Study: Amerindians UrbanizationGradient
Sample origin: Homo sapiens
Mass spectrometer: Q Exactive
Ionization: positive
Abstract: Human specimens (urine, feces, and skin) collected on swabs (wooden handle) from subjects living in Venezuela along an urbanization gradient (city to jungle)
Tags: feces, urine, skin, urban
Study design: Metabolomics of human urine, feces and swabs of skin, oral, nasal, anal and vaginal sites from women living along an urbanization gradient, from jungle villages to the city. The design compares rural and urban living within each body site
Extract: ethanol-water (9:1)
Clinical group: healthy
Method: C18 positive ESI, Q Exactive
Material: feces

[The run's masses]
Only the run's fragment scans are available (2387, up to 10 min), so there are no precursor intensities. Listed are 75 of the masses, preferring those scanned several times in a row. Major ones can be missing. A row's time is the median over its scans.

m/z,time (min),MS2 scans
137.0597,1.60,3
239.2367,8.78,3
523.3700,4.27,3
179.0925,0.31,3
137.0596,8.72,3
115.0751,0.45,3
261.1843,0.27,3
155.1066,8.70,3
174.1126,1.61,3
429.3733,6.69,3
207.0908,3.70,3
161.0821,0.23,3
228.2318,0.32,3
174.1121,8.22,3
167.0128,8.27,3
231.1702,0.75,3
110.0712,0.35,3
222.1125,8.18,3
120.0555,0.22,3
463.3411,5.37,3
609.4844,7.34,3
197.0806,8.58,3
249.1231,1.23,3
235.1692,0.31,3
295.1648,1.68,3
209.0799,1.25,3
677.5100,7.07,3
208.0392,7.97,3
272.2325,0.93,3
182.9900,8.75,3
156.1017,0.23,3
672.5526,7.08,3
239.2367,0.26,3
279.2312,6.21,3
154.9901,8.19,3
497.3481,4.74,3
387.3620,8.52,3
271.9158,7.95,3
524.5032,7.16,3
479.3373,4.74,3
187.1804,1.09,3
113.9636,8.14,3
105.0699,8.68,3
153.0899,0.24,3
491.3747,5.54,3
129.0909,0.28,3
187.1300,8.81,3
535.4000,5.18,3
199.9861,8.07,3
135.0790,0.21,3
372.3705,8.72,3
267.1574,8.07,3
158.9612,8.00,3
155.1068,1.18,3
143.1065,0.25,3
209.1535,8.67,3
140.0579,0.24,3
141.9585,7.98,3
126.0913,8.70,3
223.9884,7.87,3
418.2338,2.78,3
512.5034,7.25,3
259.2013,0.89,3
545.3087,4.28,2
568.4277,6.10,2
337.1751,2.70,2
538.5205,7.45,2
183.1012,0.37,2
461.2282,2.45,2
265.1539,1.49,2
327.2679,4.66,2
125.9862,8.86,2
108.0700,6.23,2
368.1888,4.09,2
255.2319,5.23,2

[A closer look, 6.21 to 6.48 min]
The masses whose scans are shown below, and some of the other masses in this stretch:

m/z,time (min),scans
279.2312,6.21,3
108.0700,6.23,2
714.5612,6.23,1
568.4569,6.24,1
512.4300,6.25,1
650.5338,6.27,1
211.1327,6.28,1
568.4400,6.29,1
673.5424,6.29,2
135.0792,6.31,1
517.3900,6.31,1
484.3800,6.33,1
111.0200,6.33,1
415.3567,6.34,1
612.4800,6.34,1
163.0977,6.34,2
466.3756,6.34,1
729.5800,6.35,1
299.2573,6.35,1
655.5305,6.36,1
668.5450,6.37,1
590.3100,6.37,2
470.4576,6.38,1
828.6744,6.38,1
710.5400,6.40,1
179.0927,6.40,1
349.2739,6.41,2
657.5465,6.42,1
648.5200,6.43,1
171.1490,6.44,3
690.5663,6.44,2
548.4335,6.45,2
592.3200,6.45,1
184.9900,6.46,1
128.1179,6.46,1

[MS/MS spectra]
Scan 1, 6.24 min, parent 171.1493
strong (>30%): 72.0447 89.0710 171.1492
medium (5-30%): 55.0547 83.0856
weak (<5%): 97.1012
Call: C9H19N2O+; most likely C9H18N2O as [M+H]+. No structure assigned. Confidence 0.90.
Possible structures for C9H18N2O [M+H]+ (probability):
3-Cyclohexyl-1,1-dimethylurea, CN(C)C(=O)NC1CCCCC1, p=0.28
something else, p=0.72
Peak formulas, by exact mass:
55.0547 = C4H7+
72.0447 = C3H6NO+ loss of C6H13N
83.0856 = C6H11+ loss of C3H8N2O
89.0710 = C3H9N2O+ loss of C6H10
97.1012 = C7H13+ loss of C2H6N2O
171.1492 = C9H19N2O+ precursor

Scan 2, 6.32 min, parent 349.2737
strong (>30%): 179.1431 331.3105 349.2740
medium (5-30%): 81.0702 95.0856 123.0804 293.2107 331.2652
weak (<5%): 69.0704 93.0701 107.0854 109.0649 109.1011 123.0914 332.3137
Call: Tentatively 12,15-Epoxy-13,14-dimethyleicosa-10,12,14-trienoic acid, CCCCCc1oc(C=CCCCCCCCCC(=O)O)c(C)c1C or a related isomer (C22H36O3, [M+H]+). Confidence 0.51.
Possible structures for C22H36O3 [M+H]+ (probability):
12,15-Epoxy-13,14-dimethyleicosa-10,12,14-trienoic acid, CCCCCc1oc(C=CCCCCCCCCC(=O)O)c(C)c1C, p=0.27
something else, p=0.73
Peak formulas, by exact mass:
69.0704 = C5H9+
81.0702 = C6H9+
93.0701 = C7H9+
95.0856 = C7H11+
107.0854 = C8H11+
109.1011 = C8H13+
123.0804 = C8H11O+
179.1431 = C12H19O+
293.2107 = C18H29O3+ loss of C4H8
331.2652 = C22H35O2+ loss of H2O
349.2740 = C22H37O3+ precursor

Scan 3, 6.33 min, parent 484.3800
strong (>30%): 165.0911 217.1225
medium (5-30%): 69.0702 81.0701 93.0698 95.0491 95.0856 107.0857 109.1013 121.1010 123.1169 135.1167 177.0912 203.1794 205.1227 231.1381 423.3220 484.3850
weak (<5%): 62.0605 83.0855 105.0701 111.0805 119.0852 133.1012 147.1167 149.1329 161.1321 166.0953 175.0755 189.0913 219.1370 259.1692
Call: Tentative composition C31H50NO3+. Confidence 0.67.
Peak formulas, by exact mass:
69.0702 = C5H9+
81.0701 = C6H9+
93.0698 = C7H9+
95.0491 = C6H7O+
95.0856 = C7H11+
107.0857 = C8H11+
109.1013 = C8H13+
119.0852 = C9H11+
123.1169 = C9H15+
135.1167 = C10H15+
161.1321 = C12H17+
165.0911 = C10H13O2+
177.0912 = C11H13O2+
203.1794 = C15H23+
205.1227 = C13H17O2+
217.1225 = C14H17O2+
219.1370 = C14H19O2+
231.1381 = C15H19O2+

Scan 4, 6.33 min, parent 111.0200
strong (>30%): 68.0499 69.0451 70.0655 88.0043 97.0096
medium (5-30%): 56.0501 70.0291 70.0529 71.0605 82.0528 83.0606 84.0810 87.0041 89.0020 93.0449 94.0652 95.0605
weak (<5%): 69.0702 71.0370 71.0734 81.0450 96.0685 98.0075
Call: No confident match or formula.

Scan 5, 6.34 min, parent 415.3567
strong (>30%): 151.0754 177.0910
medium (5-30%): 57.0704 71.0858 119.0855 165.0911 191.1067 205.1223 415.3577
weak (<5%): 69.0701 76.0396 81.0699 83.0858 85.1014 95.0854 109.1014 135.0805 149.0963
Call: Composition C28H47O2+; not identified further. This scan alone may not settle the call. Confidence 0.92.
Peak formulas, by exact mass:
57.0704 = C4H9+
69.0701 = C5H9+
71.0858 = C5H11+
81.0699 = C6H9+
95.0854 = C7H11+
109.1014 = C8H13+
119.0855 = C9H11+
149.0963 = C10H13O+
151.0754 = C9H11O2+
165.0911 = C10H13O2+
177.0910 = C11H13O2+
191.1067 = C12H15O2+
205.1223 = C13H17O2+
415.3577 = C28H47O2+ precursor

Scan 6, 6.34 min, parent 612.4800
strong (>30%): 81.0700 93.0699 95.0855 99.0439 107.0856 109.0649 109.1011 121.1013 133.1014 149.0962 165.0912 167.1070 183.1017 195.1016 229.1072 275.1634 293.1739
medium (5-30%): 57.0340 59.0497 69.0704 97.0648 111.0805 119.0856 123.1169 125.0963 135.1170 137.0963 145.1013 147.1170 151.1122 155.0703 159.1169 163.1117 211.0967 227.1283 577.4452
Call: Tentative composition C35H66NO7+. Confidence 0.58.
Peak formulas, by exact mass:
57.0340 = C3H5O+
59.0497 = C3H7O+
69.0704 = C5H9+
81.0700 = C6H9+
93.0699 = C7H9+
95.0855 = C7H11+
97.0648 = C6H9O+
99.0439 = C5H7O2+
107.0856 = C8H11+
109.0649 = C7H9O+
109.1011 = C8H13+
111.0805 = C7H11O+
119.0856 = C9H11+
123.1169 = C9H15+
125.0963 = C8H13O+
133.1014 = C10H13+
135.1170 = C10H15+
137.0963 = C9H13O+
145.1013 = C11H13+
147.1170 = C11H15+
149.0962 = C10H13O+
151.1122 = C10H15O+
155.0703 = C8H11O3+
159.1169 = C12H15+
163.1117 = C11H15O+
165.0912 = C10H13O2+
167.1070 = C10H15O2+
183.1017 = C10H15O3+
195.1016 = C11H15O3+
211.0967 = C11H15O4+
227.1283 = C12H19O4+
229.1072 = C11H17O5+
275.1634 = C17H23O3+
293.1739 = C17H25O4+
577.4452 = C35H61O6+ loss of H2O + NH3

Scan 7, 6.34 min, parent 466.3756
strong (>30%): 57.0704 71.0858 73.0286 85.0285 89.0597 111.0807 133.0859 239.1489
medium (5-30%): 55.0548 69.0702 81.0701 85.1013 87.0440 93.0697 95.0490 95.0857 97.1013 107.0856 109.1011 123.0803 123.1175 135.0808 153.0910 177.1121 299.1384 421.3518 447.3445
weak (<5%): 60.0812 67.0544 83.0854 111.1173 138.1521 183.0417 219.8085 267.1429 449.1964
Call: C24H52NO7+; most likely C24H48O7 as [M+NH4]+. No structure assigned. This scan alone may not settle the call. Confidence 0.75.
Possible structures for C24H48O7 [M+NH4]+ (probability):
CCCCCCCCCCCCCC(=O)OCCOCCOCCOCCOCCO, p=0.05
CCCCCCCCCCCCCOCCOCCOCCOCCOCCOC=O (in silico), p=0.05
CCCCCCCCCCCCOCCOCCOCCOCCOCCOC(C)=O, p=0.03
something else, p=0.87
Peak formulas, by exact mass:
55.0548 = C4H7+
57.0704 = C4H9+
69.0702 = C5H9+
71.0858 = C5H11+
73.0286 = C3H5O2+
81.0701 = C6H9+
83.0854 = C6H11+
85.0285 = C4H5O2+
85.1013 = C6H13+
87.0440 = C4H7O2+
93.0697 = C7H9+
95.0490 = C6H7O+
95.0857 = C7H11+
97.1013 = C7H13+
107.0856 = C8H11+
109.1011 = C8H13+
111.0807 = C7H11O+
111.1173 = C8H15+
123.0803 = C8H11O+
123.1175 = C9H15+
135.0808 = C9H11O+
153.0910 = C9H13O2+
239.1489 = C10H23O6+
267.1429 = C11H23O7+
421.3518 = C23H49O6+ loss of CH3NO

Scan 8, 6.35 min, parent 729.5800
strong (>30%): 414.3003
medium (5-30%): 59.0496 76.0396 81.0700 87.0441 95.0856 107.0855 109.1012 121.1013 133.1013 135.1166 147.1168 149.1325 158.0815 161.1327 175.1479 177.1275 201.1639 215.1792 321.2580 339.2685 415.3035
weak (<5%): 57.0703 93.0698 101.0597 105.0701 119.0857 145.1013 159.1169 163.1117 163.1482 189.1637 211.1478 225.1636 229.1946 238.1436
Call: C44H77N2O6+; most likely C44H73NO6 as [M+NH4]+. No structure assigned. Confidence 0.77. Class: Steroids and steroid derivatives.
Possible structures for C44H73NO6 [M+NH4]+ (probability):
CCCCCC=CCC=CCCCCCCCC(=O)OC1CCC2(C)C(CCC3C2CC(O)C2(C)C(C(C)CCC(=O)NCC(=O)O)CCC32)C1, p=0.21
CCCCCC=CCC=CCCCCCCCC(=O)OC1CCC2(C)C(C1)CC(O)C1C2CCC2(C)C(C(C)CCC(=O)NCC(=O)O)CCC12 (in silico), p=0.06
something else, p=0.73
Peak formulas, by exact mass:
59.0496 = C3H7O+
76.0396 = C2H6NO2+
81.0700 = C6H9+
87.0441 = C4H7O2+
95.0856 = C7H11+
107.0855 = C8H11+
109.1012 = C8H13+
119.0857 = C9H11+
133.1013 = C10H13+
135.1166 = C10H15+
147.1168 = C11H15+
149.1325 = C11H17+
158.0815 = C7H12NO3+
159.1169 = C12H15+
161.1327 = C12H17+
175.1479 = C13H19+
177.1275 = C12H17O+
189.1637 = C14H21+
201.1639 = C15H21+
215.1792 = C16H23+
321.2580 = C24H33+
339.2685 = C24H35O+
414.3003 = C26H40NO3+

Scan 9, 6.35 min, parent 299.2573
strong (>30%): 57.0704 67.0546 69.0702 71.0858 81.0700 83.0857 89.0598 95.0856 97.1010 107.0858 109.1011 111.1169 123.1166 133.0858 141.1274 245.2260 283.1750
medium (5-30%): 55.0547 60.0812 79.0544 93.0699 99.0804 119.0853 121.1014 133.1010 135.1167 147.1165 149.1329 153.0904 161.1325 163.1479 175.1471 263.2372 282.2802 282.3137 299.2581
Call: C18H35O3+; most likely C18H34O3 as [M+H]+. No structure assigned. Confidence 0.81. Class: Fatty Acyls.
Possible structures for C18H34O3 [M+H]+ (probability):
9-Oxooctadecanoic acid, CCCCCCCCCC(=O)CCCCCCCC(=O)O, p=0.46
10-Oxooctadecanoic acid, CCCCCCCCC(=O)CCCCCCCCC(=O)O, p=0.05
FA 18:1+1O, CCCCCCCCC1OC1CCCCCCCC(=O)O, p=0.04
something else, p=0.45
Peak formulas, by exact mass:
55.0547 = C4H7+
57.0704 = C4H9+
67.0546 = C5H7+
69.0702 = C5H9+
71.0858 = C5H11+
79.0544 = C6H7+
81.0700 = C6H9+
83.0857 = C6H11+
93.0699 = C7H9+
95.0856 = C7H11+
97.1010 = C7H13+
99.0804 = C6H11O+
107.0858 = C8H11+
109.1011 = C8H13+
111.1169 = C8H15+
119.0853 = C9H11+
123.1166 = C9H15+
133.1010 = C10H13+
135.1167 = C10H15+
141.1274 = C9H17O+
147.1165 = C11H15+
149.1329 = C11H17+
153.0904 = C9H13O2+
161.1325 = C12H17+
163.1479 = C12H19+
245.2260 = C18H29+ loss of 3 H2O
263.2372 = C18H31O+ loss of 2 H2O
299.2581 = C18H35O3+ precursor

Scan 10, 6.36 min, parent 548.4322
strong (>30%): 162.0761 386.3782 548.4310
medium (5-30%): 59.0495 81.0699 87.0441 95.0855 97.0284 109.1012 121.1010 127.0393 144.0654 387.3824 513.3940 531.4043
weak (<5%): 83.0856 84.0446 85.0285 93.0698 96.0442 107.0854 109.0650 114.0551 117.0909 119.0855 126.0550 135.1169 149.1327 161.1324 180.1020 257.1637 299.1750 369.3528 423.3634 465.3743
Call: Tentative composition C33H58NO5+. Confidence 0.78.
Peak formulas, by exact mass:
59.0495 = C3H7O+
81.0699 = C6H9+
83.0856 = C6H11+
84.0446 = C4H6NO+
87.0441 = C4H7O2+
95.0855 = C7H11+
96.0442 = C5H6NO+
97.0284 = C5H5O2+
107.0854 = C8H11+
109.1012 = C8H13+
127.0393 = C6H7O3+
144.0654 = C6H10NO3+
161.1324 = C12H17+
162.0761 = C6H12NO4+
180.1020 = C10H14NO2+
386.3782 = C27H48N+
513.3940 = C33H53O4+ loss of H2O + NH3
531.4043 = C33H55O5+ loss of NH3
548.4310 = C33H58NO5+ precursor

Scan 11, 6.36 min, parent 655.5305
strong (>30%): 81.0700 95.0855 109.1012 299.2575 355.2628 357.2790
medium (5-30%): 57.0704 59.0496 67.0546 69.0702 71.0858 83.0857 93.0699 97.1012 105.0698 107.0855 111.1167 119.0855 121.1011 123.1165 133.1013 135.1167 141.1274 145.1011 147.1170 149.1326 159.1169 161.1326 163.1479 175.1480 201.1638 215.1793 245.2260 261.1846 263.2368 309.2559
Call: C42H71O5+; most likely C42H70O5 as [M+H]+. No structure assigned. Confidence 0.78. Class: Steroids and steroid derivatives. This scan alone may not settle the call.
Possible structures for C42H70O5 [M+H]+ (probability):
12-keto lithocholic acid-oleic acid, CCCCCCCCC=CCCCCCCCC(=O)OC1CCC2(C)C(CCC3C2CC(=O)C2(C)C(C(C)CCC(=O)O)CCC32)C1 (in silico), p=0.11
something else, p=0.89
Peak formulas, by exact mass:
57.0704 = C4H9+
59.0496 = C3H7O+
67.0546 = C5H7+
69.0702 = C5H9+
71.0858 = C5H11+
81.0700 = C6H9+
83.0857 = C6H11+
93.0699 = C7H9+
95.0855 = C7H11+
97.1012 = C7H13+
105.0698 = C8H9+
107.0855 = C8H11+
109.1012 = C8H13+
111.1167 = C8H15+
119.0855 = C9H11+
123.1165 = C9H15+
133.1013 = C10H13+
135.1167 = C10H15+
141.1274 = C9H17O+
145.1011 = C11H13+
147.1170 = C11H15+
149.1326 = C11H17+
159.1169 = C12H15+
161.1326 = C12H17+
163.1479 = C12H19+
175.1480 = C13H19+
201.1638 = C15H21+
215.1793 = C16H23+
245.2260 = C18H29+
261.1846 = C17H25O2+
263.2368 = C18H31O+
299.2575 = C18H35O3+
309.2559 = C23H33+
355.2628 = C24H35O2+
357.2790 = C24H37O2+

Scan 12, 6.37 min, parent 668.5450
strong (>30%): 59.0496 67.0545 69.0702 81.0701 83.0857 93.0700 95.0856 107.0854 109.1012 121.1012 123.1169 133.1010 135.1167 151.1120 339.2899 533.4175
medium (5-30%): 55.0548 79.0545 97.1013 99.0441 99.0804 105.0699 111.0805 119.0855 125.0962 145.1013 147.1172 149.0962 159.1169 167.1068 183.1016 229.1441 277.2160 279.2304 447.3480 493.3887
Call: C39H74NO7+; most likely C39H70O7 as [M+NH4]+. No structure assigned. Confidence 0.89.
Peak formulas, by exact mass:
55.0548 = C4H7+
59.0496 = C3H7O+
67.0545 = C5H7+
69.0702 = C5H9+
79.0545 = C6H7+
81.0701 = C6H9+
83.0857 = C6H11+
93.0700 = C7H9+
95.0856 = C7H11+
97.1013 = C7H13+
99.0441 = C5H7O2+
99.0804 = C6H11O+
105.0699 = C8H9+
107.0854 = C8H11+
109.1012 = C8H13+
111.0805 = C7H11O+
119.0855 = C9H11+
123.1169 = C9H15+
125.0962 = C8H13O+
133.1010 = C10H13+
135.1167 = C10H15+
145.1013 = C11H13+
147.1172 = C11H15+
149.0962 = C10H13O+
151.1120 = C10H15O+
159.1169 = C12H15+
167.1068 = C10H15O2+
183.1016 = C10H15O3+
229.1441 = C12H21O4+
277.2160 = C18H29O2+
279.2304 = C18H31O2+
339.2899 = C21H39O3+
493.3887 = C30H53O5+

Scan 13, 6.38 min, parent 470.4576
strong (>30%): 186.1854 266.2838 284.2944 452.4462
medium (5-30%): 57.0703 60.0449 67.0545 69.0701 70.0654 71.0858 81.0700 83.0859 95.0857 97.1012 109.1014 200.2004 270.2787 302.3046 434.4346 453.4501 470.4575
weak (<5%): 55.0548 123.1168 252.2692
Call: Probably Cer 29:0;O2, C29H59NO3, as [M+H]+. Confidence 0.79.
Peak formulas, by exact mass:
57.0703 = C4H9+
60.0449 = C2H6NO+
67.0545 = C5H7+
69.0701 = C5H9+
70.0654 = C4H8N+
71.0858 = C5H11+
81.0700 = C6H9+
83.0859 = C6H11+
95.0857 = C7H11+
97.1012 = C7H13+
109.1014 = C8H13+
123.1168 = C9H15+
186.1854 = C11H24NO+
200.2004 = C12H26NO+
252.2692 = C17H34N+
266.2838 = C18H36N+
270.2787 = C17H36NO+
284.2944 = C18H38NO+
302.3046 = C18H40NO2+
434.4346 = C29H56NO+ loss of 2 H2O
452.4462 = C29H58NO2+ loss of H2O
470.4575 = C29H60NO3+ precursor

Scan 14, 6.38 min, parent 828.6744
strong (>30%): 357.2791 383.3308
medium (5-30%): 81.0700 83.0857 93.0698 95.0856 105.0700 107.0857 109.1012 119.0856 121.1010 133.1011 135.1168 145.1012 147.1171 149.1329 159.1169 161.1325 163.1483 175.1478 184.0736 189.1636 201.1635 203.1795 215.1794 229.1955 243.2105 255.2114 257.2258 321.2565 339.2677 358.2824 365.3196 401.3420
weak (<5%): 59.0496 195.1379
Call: By mass alone: 163.1483 C12H19+, 161.1325 C12H17+, 159.1169 C12H15+, 149.1329 C11H17+, 147.1171 C11H15+, 145.1012 C11H13+, 135.1168 C10H15+, 133.1011 C10H13+, 119.0856 C9H11+, 109.1012 C8H13+, 107.0857 C8H11+, 105.0700 C8H9+, 95.0856 C7H11+, 93.0698 C7H9+, 83.0857 C6H11+, 81.0700 C6H9+.

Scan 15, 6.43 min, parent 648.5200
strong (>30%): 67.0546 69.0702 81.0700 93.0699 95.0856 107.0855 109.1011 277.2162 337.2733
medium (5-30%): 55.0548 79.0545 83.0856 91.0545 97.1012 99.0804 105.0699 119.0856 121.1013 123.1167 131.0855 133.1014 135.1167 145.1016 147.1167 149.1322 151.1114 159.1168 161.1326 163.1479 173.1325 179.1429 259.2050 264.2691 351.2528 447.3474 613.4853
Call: Tentative composition C39H70NO6+.
Peak formulas, by exact mass:
55.0548 = C4H7+
67.0546 = C5H7+
69.0702 = C5H9+
79.0545 = C6H7+
81.0700 = C6H9+
83.0856 = C6H11+
91.0545 = C7H7+
93.0699 = C7H9+
95.0856 = C7H11+
97.1012 = C7H13+
99.0804 = C6H11O+
105.0699 = C8H9+
107.0855 = C8H11+
109.1011 = C8H13+
119.0856 = C9H11+
123.1167 = C9H15+
131.0855 = C10H11+
133.1014 = C10H13+
135.1167 = C10H15+
145.1016 = C11H13+
147.1167 = C11H15+
149.1322 = C11H17+
151.1114 = C10H15O+
159.1168 = C12H15+
161.1326 = C12H17+
163.1479 = C12H19+
173.1325 = C13H17+
179.1429 = C12H19O+
259.2050 = C18H27O+
264.2691 = C18H34N+
277.2162 = C18H29O2+
337.2733 = C21H37O3+
351.2528 = C21H35O4+
447.3474 = C28H47O4+
613.4853 = C39H65O5+ loss of H2O + NH3

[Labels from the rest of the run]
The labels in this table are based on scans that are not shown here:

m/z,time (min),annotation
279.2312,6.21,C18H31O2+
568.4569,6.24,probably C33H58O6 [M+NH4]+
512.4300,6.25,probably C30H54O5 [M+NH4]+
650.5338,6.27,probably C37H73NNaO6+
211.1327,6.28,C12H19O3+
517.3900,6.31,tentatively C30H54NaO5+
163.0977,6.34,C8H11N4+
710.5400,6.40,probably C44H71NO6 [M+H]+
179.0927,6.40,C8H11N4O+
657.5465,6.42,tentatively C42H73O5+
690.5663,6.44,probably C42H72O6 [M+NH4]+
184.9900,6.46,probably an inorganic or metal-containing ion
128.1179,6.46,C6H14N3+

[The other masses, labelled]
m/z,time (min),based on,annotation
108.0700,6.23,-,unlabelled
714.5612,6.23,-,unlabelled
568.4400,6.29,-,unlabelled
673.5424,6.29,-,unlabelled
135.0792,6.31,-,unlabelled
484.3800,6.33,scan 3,tentatively C31H50NO3+
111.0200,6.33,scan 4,unlabelled
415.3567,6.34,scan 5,probably C28H47O2+
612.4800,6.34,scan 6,tentatively C35H66NO7+
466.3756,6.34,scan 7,probably C24H48O7 [M+NH4]+
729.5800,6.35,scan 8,probably C44H73NO6 [M+NH4]+
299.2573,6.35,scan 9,probably C18H34O3 [M+H]+
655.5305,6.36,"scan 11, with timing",probably [M+H-H2O]+ of the molecule that gives 690.5663 (C42H72O6)
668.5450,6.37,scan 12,probably C39H70O7 [M+NH4]+
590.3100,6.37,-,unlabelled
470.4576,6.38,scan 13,"likely Cer 29:0;O2, C29H59NO3 [M+H]+"
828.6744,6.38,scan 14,unlabelled
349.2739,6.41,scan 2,"tentatively 12,15-Epoxy-13,14-dimethyleicosa-10,12,14-trienoic acid or an isomer, C22H36O3 [M+H]+"
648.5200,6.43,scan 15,tentatively C39H70NO6+
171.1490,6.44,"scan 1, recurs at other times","probably C9H18N2O [M+H]+ (perhaps background, or a peak's tail)"
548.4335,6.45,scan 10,tentatively C33H58NO5+
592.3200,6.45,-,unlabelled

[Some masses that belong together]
- At 6.44 min, 2 masses probably come from one molecule, C42H72O6: 690.5663 [M+NH4]+ and 655.5305 [M+H-H2O]+.